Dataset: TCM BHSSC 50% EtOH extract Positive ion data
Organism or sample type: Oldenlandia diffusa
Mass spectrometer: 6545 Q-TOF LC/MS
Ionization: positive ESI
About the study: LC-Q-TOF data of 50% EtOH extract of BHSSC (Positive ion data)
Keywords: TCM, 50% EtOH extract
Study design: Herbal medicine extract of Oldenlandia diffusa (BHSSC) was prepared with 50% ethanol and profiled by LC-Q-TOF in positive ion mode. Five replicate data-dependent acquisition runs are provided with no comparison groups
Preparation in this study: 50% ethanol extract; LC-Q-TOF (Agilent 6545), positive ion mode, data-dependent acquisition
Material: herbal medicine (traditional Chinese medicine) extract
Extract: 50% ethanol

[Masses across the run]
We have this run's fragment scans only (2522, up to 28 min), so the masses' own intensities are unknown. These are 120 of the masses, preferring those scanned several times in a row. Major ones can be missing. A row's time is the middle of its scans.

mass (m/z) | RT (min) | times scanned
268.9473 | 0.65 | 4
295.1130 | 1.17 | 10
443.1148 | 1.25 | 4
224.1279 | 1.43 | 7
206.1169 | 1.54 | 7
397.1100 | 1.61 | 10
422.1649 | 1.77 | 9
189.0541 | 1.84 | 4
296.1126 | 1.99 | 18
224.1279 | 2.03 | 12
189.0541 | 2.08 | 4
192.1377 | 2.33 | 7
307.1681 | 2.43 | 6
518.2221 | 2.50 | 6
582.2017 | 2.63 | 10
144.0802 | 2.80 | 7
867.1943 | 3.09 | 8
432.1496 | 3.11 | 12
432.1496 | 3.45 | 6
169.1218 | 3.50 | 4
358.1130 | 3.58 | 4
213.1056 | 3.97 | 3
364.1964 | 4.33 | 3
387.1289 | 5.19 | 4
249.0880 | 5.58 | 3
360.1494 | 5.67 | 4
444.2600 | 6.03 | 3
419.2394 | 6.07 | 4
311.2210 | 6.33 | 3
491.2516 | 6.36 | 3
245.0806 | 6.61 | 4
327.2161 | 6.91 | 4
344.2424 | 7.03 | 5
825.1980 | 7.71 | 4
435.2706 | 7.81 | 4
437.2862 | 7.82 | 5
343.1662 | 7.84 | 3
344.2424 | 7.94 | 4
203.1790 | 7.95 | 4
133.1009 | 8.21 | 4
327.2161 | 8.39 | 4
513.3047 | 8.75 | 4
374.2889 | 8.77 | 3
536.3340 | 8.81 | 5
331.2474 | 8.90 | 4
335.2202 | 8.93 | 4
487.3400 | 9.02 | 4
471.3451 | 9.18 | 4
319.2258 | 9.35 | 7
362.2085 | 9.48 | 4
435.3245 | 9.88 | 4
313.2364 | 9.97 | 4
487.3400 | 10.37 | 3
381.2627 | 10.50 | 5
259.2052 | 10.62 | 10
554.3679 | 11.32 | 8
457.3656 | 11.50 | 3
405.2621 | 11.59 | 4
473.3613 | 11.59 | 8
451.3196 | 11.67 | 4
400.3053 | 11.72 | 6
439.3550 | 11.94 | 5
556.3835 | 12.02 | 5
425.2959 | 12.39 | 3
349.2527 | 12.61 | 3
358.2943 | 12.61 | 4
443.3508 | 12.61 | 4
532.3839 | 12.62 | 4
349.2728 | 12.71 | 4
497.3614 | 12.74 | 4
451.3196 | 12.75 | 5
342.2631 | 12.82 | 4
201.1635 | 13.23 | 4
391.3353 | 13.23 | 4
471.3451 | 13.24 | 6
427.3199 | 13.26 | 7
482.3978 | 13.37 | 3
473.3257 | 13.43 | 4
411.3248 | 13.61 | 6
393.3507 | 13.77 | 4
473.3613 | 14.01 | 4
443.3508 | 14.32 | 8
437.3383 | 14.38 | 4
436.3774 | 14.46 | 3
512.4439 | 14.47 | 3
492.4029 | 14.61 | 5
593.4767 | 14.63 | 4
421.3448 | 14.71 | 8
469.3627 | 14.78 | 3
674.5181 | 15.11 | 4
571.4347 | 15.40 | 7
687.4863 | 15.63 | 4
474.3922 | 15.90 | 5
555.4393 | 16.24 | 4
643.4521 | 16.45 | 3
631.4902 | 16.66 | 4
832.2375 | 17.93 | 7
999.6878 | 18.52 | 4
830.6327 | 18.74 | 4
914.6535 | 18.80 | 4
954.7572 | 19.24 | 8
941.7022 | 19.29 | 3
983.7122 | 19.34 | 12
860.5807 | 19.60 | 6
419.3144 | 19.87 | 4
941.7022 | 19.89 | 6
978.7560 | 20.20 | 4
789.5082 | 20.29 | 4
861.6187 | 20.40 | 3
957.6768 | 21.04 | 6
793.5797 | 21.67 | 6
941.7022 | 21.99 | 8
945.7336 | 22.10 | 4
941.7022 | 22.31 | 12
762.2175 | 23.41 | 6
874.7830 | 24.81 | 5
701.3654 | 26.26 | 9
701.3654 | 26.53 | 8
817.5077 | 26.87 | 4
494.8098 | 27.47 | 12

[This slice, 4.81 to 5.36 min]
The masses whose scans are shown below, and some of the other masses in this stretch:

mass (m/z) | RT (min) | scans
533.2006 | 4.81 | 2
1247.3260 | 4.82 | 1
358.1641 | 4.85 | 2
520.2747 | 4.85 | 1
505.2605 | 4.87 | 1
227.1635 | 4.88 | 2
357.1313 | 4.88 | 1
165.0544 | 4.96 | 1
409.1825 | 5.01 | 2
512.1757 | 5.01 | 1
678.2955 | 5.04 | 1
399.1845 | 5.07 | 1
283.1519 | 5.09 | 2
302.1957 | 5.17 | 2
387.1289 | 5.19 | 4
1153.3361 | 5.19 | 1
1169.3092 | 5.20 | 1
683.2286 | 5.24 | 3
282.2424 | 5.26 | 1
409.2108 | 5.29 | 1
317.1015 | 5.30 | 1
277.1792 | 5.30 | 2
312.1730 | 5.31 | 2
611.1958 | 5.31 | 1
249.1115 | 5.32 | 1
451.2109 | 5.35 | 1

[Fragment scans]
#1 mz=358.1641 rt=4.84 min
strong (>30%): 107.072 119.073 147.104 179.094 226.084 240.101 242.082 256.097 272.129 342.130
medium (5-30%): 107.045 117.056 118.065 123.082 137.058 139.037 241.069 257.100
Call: Best ion formula, uncertain: C20H24NO5+.
Annotated peaks:
  342.130 = C19H20NO5+ (loss of CH4)
  272.129 = C16H18NO3+ (loss of C4H6O2)
  256.097 = C15H14NO3+ (loss of C5H10O2)
  242.082 = C14H12NO3+ (loss of C6H12O2)
  240.101 = C15H14NO2+ (loss of C5H10O3)
  226.084 = C14H12NO2+ (loss of C6H12O3)
  137.058 = C8H9O2+
  118.065 = C8H8N+

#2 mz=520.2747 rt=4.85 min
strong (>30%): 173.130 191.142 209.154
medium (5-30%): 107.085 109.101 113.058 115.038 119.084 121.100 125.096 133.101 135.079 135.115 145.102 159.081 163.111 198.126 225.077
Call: Ion C24H42NO11+, likely [M+NH4]+ of C24H38O11; structure open.
Ranked candidates for C24H38O11 [M+NH4]+:
  CC1=C(C=CC(C)OC2OC(COC3OCC(O)C(O)C3O)C(O)C(O)C2O)C(C)(C)CC(=O)C1: 8%
  CC1=C(C=CC(C)OC2OC(CO)C(O)C(O)C2OC2OCC(O)(CO)C2O)C(C)(C)CC(=O)C1: 3%
  not listed: 89%
Annotated peaks:
  209.154 = C13H21O2+
  198.126 = C14H16N+
  191.142 = C13H19O+
  163.111 = C11H15O+
  159.081 = C11H11O+
  135.079 = C9H11O+
  125.096 = C8H13O+
  119.084 = C9H11+
  115.038 = C5H7O3+
  109.101 = C8H13+
  107.085 = C8H11+

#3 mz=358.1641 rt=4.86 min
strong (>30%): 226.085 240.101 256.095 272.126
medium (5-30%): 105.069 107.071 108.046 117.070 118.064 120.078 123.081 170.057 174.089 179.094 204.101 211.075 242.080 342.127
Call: Best ion formula, uncertain: C20H24NO5+.
Annotated peaks:
  272.126 = C16H18NO3+ (loss of C4H6O2)
  256.095 = C15H14NO3+ (loss of C5H10O2)
  242.080 = C14H12NO3+ (loss of C6H12O2)
  240.101 = C15H14NO2+ (loss of C5H10O3)
  226.085 = C14H12NO2+ (loss of C6H12O3)
  211.075 = C14H11O2+ (loss of C6H13NO3)
  204.101 = C12H14NO2+ (loss of C8H10O3)
  118.064 = C8H8N+
  117.070 = C9H9+
  107.071 = C4H11O3+
  105.069 = C8H9+

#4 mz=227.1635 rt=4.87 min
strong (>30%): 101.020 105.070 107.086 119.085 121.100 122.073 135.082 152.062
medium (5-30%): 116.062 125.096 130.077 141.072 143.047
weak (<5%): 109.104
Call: Best ion formula, uncertain: C13H23O3+.
Annotated peaks:
  125.096 = C8H13O+ (loss of C5H10O2)
  119.085 = C9H11+
  107.086 = C8H11+ (loss of C5H12O3)
  105.070 = C8H9+

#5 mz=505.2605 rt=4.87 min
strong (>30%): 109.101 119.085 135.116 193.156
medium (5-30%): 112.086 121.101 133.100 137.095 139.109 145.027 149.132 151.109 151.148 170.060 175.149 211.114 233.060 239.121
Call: Best ion formula, uncertain: C24H41O11+.
Annotated peaks:
  233.060 = C16H9O2+
  175.149 = C13H19+
  151.148 = C11H19+
  149.132 = C11H17+
  145.027 = C9H5O2+
  137.095 = C9H13O+
  135.116 = C10H15+
  119.085 = C9H11+
  109.101 = C8H13+

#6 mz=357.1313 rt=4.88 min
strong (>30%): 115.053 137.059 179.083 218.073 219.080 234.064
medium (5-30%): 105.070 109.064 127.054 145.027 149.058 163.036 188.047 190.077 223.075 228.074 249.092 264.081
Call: Tentative formulas, best first: C18H22NaO6+ 0.14. Low-mass fragments fit 127.054 C10H7+, 105.070 C8H9+.

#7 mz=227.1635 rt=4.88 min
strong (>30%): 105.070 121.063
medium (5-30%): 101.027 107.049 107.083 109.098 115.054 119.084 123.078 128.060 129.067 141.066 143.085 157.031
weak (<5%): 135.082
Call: Composition C13H23O3+; not identified further. Another ion of the same compound would help confirm this.
Annotated peaks:
  143.085 = C11H11+
  119.084 = C9H11+
  115.054 = C9H7+
  107.049 = C7H7O+
  105.070 = C8H9+

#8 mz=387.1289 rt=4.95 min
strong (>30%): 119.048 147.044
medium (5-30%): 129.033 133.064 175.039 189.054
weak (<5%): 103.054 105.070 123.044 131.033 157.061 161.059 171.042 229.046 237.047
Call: [M+H-H2O]+ of C17H24O11; a weak lead is gardenoside, COC(=O)C1=COC(OC2OC(CO)C(O)C(O)C2O)C2C1C=CC2(O)CO or something close to it. Likely class: Prenol lipids.
Ranked candidates for C17H24O11 [M+H-H2O]+:
  gardenoside, COC(=O)C1=COC(OC2OC(CO)C(O)C(O)C2O)C2C1C=CC2(O)CO: 10%
  Theviridoside, COC(=O)C1=COC(OC2OC(CO)C(O)C(O)C2O)C2C(CO)=CCC12O: 4%
  not listed: 86%
Annotated peaks:
  189.054 = C11H9O3+ (loss of C6H14O7)
  175.039 = C10H7O3+
  171.042 = C11H7O2+
  161.059 = C10H9O2+
  147.044 = C9H7O2+
  133.064 = C9H9O+
  129.033 = C9H5O+
  123.044 = C7H7O2+
  119.048 = C8H7O+

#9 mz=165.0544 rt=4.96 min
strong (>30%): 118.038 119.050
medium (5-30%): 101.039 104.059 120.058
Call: Composition C9H9O3+; not identified further.
Annotated peaks:
  119.050 = C8H7O+ (loss of CH2O2)
  101.039 = C8H5+ (loss of CH2O2 + H2O)

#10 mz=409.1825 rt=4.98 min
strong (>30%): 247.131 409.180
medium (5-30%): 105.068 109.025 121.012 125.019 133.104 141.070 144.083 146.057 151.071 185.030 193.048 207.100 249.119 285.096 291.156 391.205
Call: Precursor loses C6H10O5 to 247.131. Low-mass fragments fit 141.070 C11H9+.

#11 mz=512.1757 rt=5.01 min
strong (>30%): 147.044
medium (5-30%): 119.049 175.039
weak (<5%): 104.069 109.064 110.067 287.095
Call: Best ion formula, uncertain: C23H30NO12+.
Annotated peaks:
  175.039 = C10H7O3+
  147.044 = C9H7O2+
  119.049 = C8H7O+
  109.064 = C7H9O+

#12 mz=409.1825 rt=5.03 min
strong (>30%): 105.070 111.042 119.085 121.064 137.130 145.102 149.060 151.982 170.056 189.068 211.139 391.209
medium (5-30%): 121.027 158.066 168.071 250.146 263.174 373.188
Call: Low-mass fragments fit 145.102 C11H13+, 119.085 C9H11+, 105.070 C8H9+.

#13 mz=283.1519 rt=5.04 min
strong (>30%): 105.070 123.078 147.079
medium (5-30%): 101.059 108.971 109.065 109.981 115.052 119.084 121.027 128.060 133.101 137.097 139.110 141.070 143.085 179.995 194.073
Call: Tentatively artemisinin, CC1CCC2C(C)C(=O)OC3OC4(C)CCC1C32OO4 (C15H22O5, [M+H]+).
Ranked candidates for C15H22O5 [M+H]+:
  artemisinin, CC1CCC2C(C)C(=O)OC3OC4(C)CCC1C32OO4: 56%
  not listed: 44%
Annotated peaks:
  147.079 = C10H11O+ (loss of C5H12O4)
  143.085 = C11H11+
  141.070 = C11H9+
  137.097 = C9H13O+ (loss of C6H10O4)
  121.027 = C7H5O2+ (loss of C8H18O3)
  119.084 = C9H11+ (loss of C6H12O5)
  109.065 = C7H9O+ (loss of C8H14O4)
  105.070 = C8H9+ (loss of C7H14O5)
  101.059 = C5H9O2+ (loss of C10H14O3)

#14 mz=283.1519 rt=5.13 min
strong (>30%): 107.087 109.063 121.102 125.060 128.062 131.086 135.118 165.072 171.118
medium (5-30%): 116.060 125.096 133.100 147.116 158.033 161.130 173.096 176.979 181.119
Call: Best ion formula, uncertain: C15H23O5+. A better scan would help confirm this.

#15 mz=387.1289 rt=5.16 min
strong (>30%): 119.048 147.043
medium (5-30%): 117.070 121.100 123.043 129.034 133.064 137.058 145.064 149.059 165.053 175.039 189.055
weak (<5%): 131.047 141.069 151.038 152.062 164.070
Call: [M+H-H2O]+ of C17H24O11; a weak lead is gardenoside, COC(=O)C1=COC(OC2OC(CO)C(O)C(O)C2O)C2C1C=CC2(O)CO or something close to it. Likely class: Prenol lipids.
Ranked candidates for C17H24O11 [M+H-H2O]+:
  gardenoside, COC(=O)C1=COC(OC2OC(CO)C(O)C(O)C2O)C2C1C=CC2(O)CO: 10%
  Theviridoside, COC(=O)C1=COC(OC2OC(CO)C(O)C(O)C2O)C2C(CO)=CCC12O: 4%
  not listed: 86%
Annotated peaks:
  189.055 = C11H9O3+ (loss of C6H14O7)
  175.039 = C10H7O3+
  165.053 = C9H9O3+
  151.038 = C8H7O3+
  149.059 = C9H9O2+
  147.043 = C9H7O2+
  145.064 = C10H9O+
  141.069 = C11H9+
  137.058 = C8H9O2+
  133.064 = C9H9O+
  129.034 = C9H5O+
  123.043 = C7H7O2+
  119.048 = C8H7O+
  117.070 = C9H9+

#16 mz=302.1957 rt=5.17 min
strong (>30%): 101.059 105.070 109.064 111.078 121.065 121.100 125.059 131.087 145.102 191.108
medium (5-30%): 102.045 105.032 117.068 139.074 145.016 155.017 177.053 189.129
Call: Best ion formula, uncertain: C15H28NO5+.
Annotated peaks:
  145.102 = C11H13+
  139.074 = C8H11O2+ (loss of C7H17NO3)
  125.059 = C7H9O2+ (loss of C8H19NO3)
  121.065 = C8H9O+
  109.064 = C7H9O+ (loss of C8H19NO4)
  105.070 = C8H9+
  105.032 = C7H5O+
  101.059 = C5H9O2+

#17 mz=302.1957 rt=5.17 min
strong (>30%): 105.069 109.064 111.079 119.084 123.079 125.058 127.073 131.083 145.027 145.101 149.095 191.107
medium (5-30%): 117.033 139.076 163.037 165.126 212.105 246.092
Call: Ion C15H28NO5+, likely [M+NH4]+ of C15H24O5; structure open.
Annotated peaks:
  191.107 = C12H15O2+
  165.126 = C11H17O+ (loss of C4H11NO4)
  163.037 = C9H7O3+
  149.095 = C10H13O+
  145.101 = C11H13+
  145.027 = C9H5O2+
  139.076 = C8H11O2+ (loss of C7H17NO3)
  127.073 = C7H11O2+ (loss of C8H17NO3)
  125.058 = C7H9O2+ (loss of C8H19NO3)
  123.079 = C8H11O+ (loss of C7H17NO4)
  119.084 = C9H11+
  117.033 = C8H5O+
  111.079 = C7H11O+ (loss of C8H17NO4)
  109.064 = C7H9O+ (loss of C8H19NO4)
  105.069 = C8H9+

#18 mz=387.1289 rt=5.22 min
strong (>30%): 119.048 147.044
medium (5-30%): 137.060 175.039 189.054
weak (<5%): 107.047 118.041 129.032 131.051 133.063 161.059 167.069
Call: [M+H-H2O]+ of C17H24O11; a weak lead is gardenoside, COC(=O)C1=COC(OC2OC(CO)C(O)C(O)C2O)C2C1C=CC2(O)CO or something close to it. Likely class: Prenol lipids.
Ranked candidates for C17H24O11 [M+H-H2O]+:
  gardenoside, COC(=O)C1=COC(OC2OC(CO)C(O)C(O)C2O)C2C1C=CC2(O)CO: 10%
  Theviridoside, COC(=O)C1=COC(OC2OC(CO)C(O)C(O)C2O)C2C(CO)=CCC12O: 4%
  not listed: 86%
Annotated peaks:
  189.054 = C11H9O3+ (loss of C6H14O7)
  175.039 = C10H7O3+
  147.044 = C9H7O2+
  137.060 = C8H9O2+
  119.048 = C8H7O+

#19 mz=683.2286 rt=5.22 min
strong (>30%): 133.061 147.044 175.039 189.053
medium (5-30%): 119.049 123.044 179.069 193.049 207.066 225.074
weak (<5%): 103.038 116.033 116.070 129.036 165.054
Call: Tentative formulas, best first: C30H39N2O16+ 0.19.

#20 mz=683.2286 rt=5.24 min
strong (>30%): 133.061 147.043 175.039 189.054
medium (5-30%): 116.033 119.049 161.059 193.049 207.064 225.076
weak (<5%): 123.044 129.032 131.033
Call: Tentative formulas, best first: C30H39N2O16+ 0.16. Low-mass fragments fit 116.033 C4H6NO3+.

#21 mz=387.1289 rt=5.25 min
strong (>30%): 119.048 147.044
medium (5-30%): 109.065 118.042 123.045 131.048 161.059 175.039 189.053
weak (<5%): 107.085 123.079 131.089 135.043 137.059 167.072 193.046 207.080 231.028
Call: Ion C17H23O10+, likely [M+H]+ of C17H22O10; structure open.
Ranked candidates:
  COC(=O)C1=COC(OC2OC(CO)C(O)C(O)C2O)C2C1C=CC21CO1 as [M+H]+ (in silico): 7%
  Theviridoside, COC(=O)C1=COC(OC2OC(CO)C(O)C(O)C2O)C2C(CO)=CCC12O as [M+H-H2O]+: 7%
  COC(=O)C1=COC(OC2OC(CO)C(O)C(O)C2O)C2C(C=O)=CCC12 as [M+H]+: 5%
  COCC1=CC2OC(=O)C3=COC(OC4OC(CO)C(O)C(O)C4O)C1C32 as [M+H]+: 4%
  gardenoside, COC(=O)C1=COC(OC2OC(CO)C(O)C(O)C2O)C2C1C=CC2(O)CO as [M+H-H2O]+: 4%
  not listed: 73%
Annotated peaks:
  189.053 = C11H9O3+ (loss of C6H14O7)
  175.039 = C10H7O3+
  161.059 = C10H9O2+
  147.044 = C9H7O2+
  137.059 = C8H9O2+
  131.048 = C9H7O+
  123.045 = C7H7O2+
  119.048 = C8H7O+
  109.065 = C7H9O+

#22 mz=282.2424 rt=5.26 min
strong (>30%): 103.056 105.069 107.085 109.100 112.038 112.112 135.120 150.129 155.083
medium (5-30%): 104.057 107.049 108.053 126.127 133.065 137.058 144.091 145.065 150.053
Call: Best ion formula, uncertain: C17H32NO2+.
Annotated peaks:
  137.058 = C8H9O2+
  133.065 = C9H9O+
  126.127 = C8H16N+ (loss of C9H16O2)
  112.112 = C7H14N+ (loss of C10H18O2)
  112.038 = C5H6NO2+ (loss of C12H26)
  109.100 = C8H13+ (loss of C9H19NO2)
  107.085 = C8H11+ (loss of C9H21NO2)
  107.049 = C7H7O+
  105.069 = C8H9+

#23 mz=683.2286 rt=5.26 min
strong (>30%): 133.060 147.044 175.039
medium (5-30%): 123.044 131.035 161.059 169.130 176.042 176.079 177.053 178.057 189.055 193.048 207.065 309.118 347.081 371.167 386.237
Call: Tentative formulas, best first: C30H39N2O16+ 0.17.

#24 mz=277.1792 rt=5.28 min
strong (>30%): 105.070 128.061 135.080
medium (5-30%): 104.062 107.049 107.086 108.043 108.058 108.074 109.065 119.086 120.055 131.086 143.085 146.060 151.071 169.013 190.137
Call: Composition C17H25O3+; not identified further.
Annotated peaks:
  143.085 = C11H11+ (loss of C6H14O3)
  135.080 = C9H11O+ (loss of C8H14O2)
  131.086 = C10H11+ (loss of C7H14O3)
  119.086 = C9H11+ (loss of C8H14O3)
  109.065 = C7H9O+ (loss of C10H16O2)
  107.086 = C8H11+ (loss of C9H14O3)
  107.049 = C7H7O+ (loss of C10H18O2)
  105.070 = C8H9+ (loss of C9H16O3)

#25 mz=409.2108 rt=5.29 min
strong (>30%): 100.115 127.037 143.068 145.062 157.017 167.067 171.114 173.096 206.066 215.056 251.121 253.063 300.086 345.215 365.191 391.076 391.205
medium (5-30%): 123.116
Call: Low-mass fragments fit 123.116 C9H15+.

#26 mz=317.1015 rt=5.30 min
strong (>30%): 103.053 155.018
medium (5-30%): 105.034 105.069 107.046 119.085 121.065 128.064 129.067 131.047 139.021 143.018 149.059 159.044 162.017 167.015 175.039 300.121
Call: Best ion formula, uncertain: C17H17O6+.
Annotated peaks:
  175.039 = C10H7O3+ (loss of C7H10O3)
  159.044 = C10H7O2+ (loss of C7H10O4)
  149.059 = C9H9O2+ (loss of C8H8O4)
  121.065 = C8H9O+ (loss of C9H8O5)
  119.085 = C9H11+ (loss of C8H6O6)
  105.069 = C8H9+
  105.034 = C7H5O+
  103.053 = C8H7+

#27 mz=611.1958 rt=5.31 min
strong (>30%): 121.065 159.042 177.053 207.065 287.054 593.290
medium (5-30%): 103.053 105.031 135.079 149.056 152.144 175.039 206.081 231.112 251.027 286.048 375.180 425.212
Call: Best ion formula, uncertain: C28H35O15+. Another ion of the same compound would help confirm this.
Annotated peaks:
  375.180 = C21H27O6+
  287.054 = C15H11O6+
  207.065 = C11H11O4+
  177.053 = C10H9O3+
  175.039 = C10H7O3+
  135.079 = C9H11O+
  121.065 = C8H9O+
  103.053 = C8H7+

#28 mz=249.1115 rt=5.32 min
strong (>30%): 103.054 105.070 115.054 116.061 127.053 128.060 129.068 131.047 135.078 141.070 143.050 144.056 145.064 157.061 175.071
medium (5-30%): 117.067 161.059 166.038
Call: Ion C14H17O4+, likely [M+H]+ of C14H16O4; structure open.
Annotated peaks:
  161.059 = C10H9O2+ (loss of C4H8O2)
  145.064 = C10H9O+ (loss of C4H8O3)
  141.070 = C11H9+ (loss of C3H8O4)
  131.047 = C9H7O+ (loss of C5H10O3)
  129.068 = C10H9+ (loss of C4H8O4)
  127.053 = C10H7+ (loss of C4H10O4)
  115.054 = C9H7+ (loss of C5H10O4)
  105.070 = C8H9+ (loss of C6H8O4)
  103.054 = C8H7+ (loss of C6H10O4)

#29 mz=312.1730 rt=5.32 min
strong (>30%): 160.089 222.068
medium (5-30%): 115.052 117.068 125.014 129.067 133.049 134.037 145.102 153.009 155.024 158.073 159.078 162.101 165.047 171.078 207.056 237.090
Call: Low-mass fragments fit 145.102 C11H13+.

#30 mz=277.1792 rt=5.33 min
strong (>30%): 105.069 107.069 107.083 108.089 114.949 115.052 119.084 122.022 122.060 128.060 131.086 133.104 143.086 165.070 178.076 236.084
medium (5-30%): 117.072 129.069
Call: Best ion formula, uncertain: C17H25O3+. Some main peaks are unassigned, so the spectrum may be mixed.

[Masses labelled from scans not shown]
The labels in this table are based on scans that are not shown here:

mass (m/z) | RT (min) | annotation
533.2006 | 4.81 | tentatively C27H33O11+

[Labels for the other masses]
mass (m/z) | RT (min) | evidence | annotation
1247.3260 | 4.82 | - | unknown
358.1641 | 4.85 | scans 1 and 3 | tentatively C20H24NO5+
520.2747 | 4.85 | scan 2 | probably C24H38O11 [M+NH4]+
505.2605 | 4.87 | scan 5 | tentatively C24H41O11+
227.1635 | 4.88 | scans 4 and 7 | tentatively C13H23O3+
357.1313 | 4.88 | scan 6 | unknown
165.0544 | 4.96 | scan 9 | C9H9O3+
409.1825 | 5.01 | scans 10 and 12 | unknown
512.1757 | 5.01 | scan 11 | tentatively C23H30NO12+
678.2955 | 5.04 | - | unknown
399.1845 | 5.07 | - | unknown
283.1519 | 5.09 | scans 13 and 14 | tentatively artemisinin, C15H22O5 [M+H]+
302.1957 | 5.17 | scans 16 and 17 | probably C15H24O5 [M+NH4]+
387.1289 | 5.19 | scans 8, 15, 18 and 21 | tentatively gardenoside or an isomer, C17H24O11 [M+H-H2O]+
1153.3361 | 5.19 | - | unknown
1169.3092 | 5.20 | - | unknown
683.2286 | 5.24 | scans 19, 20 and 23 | unknown
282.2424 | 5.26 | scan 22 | tentatively C17H32NO2+
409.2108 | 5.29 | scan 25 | unknown
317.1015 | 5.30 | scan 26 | tentatively C17H17O6+
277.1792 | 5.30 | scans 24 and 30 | C17H25O3+
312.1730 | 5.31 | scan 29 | unknown
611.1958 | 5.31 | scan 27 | tentatively C28H35O15+
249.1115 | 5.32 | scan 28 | probably C14H16O4 [M+H]+
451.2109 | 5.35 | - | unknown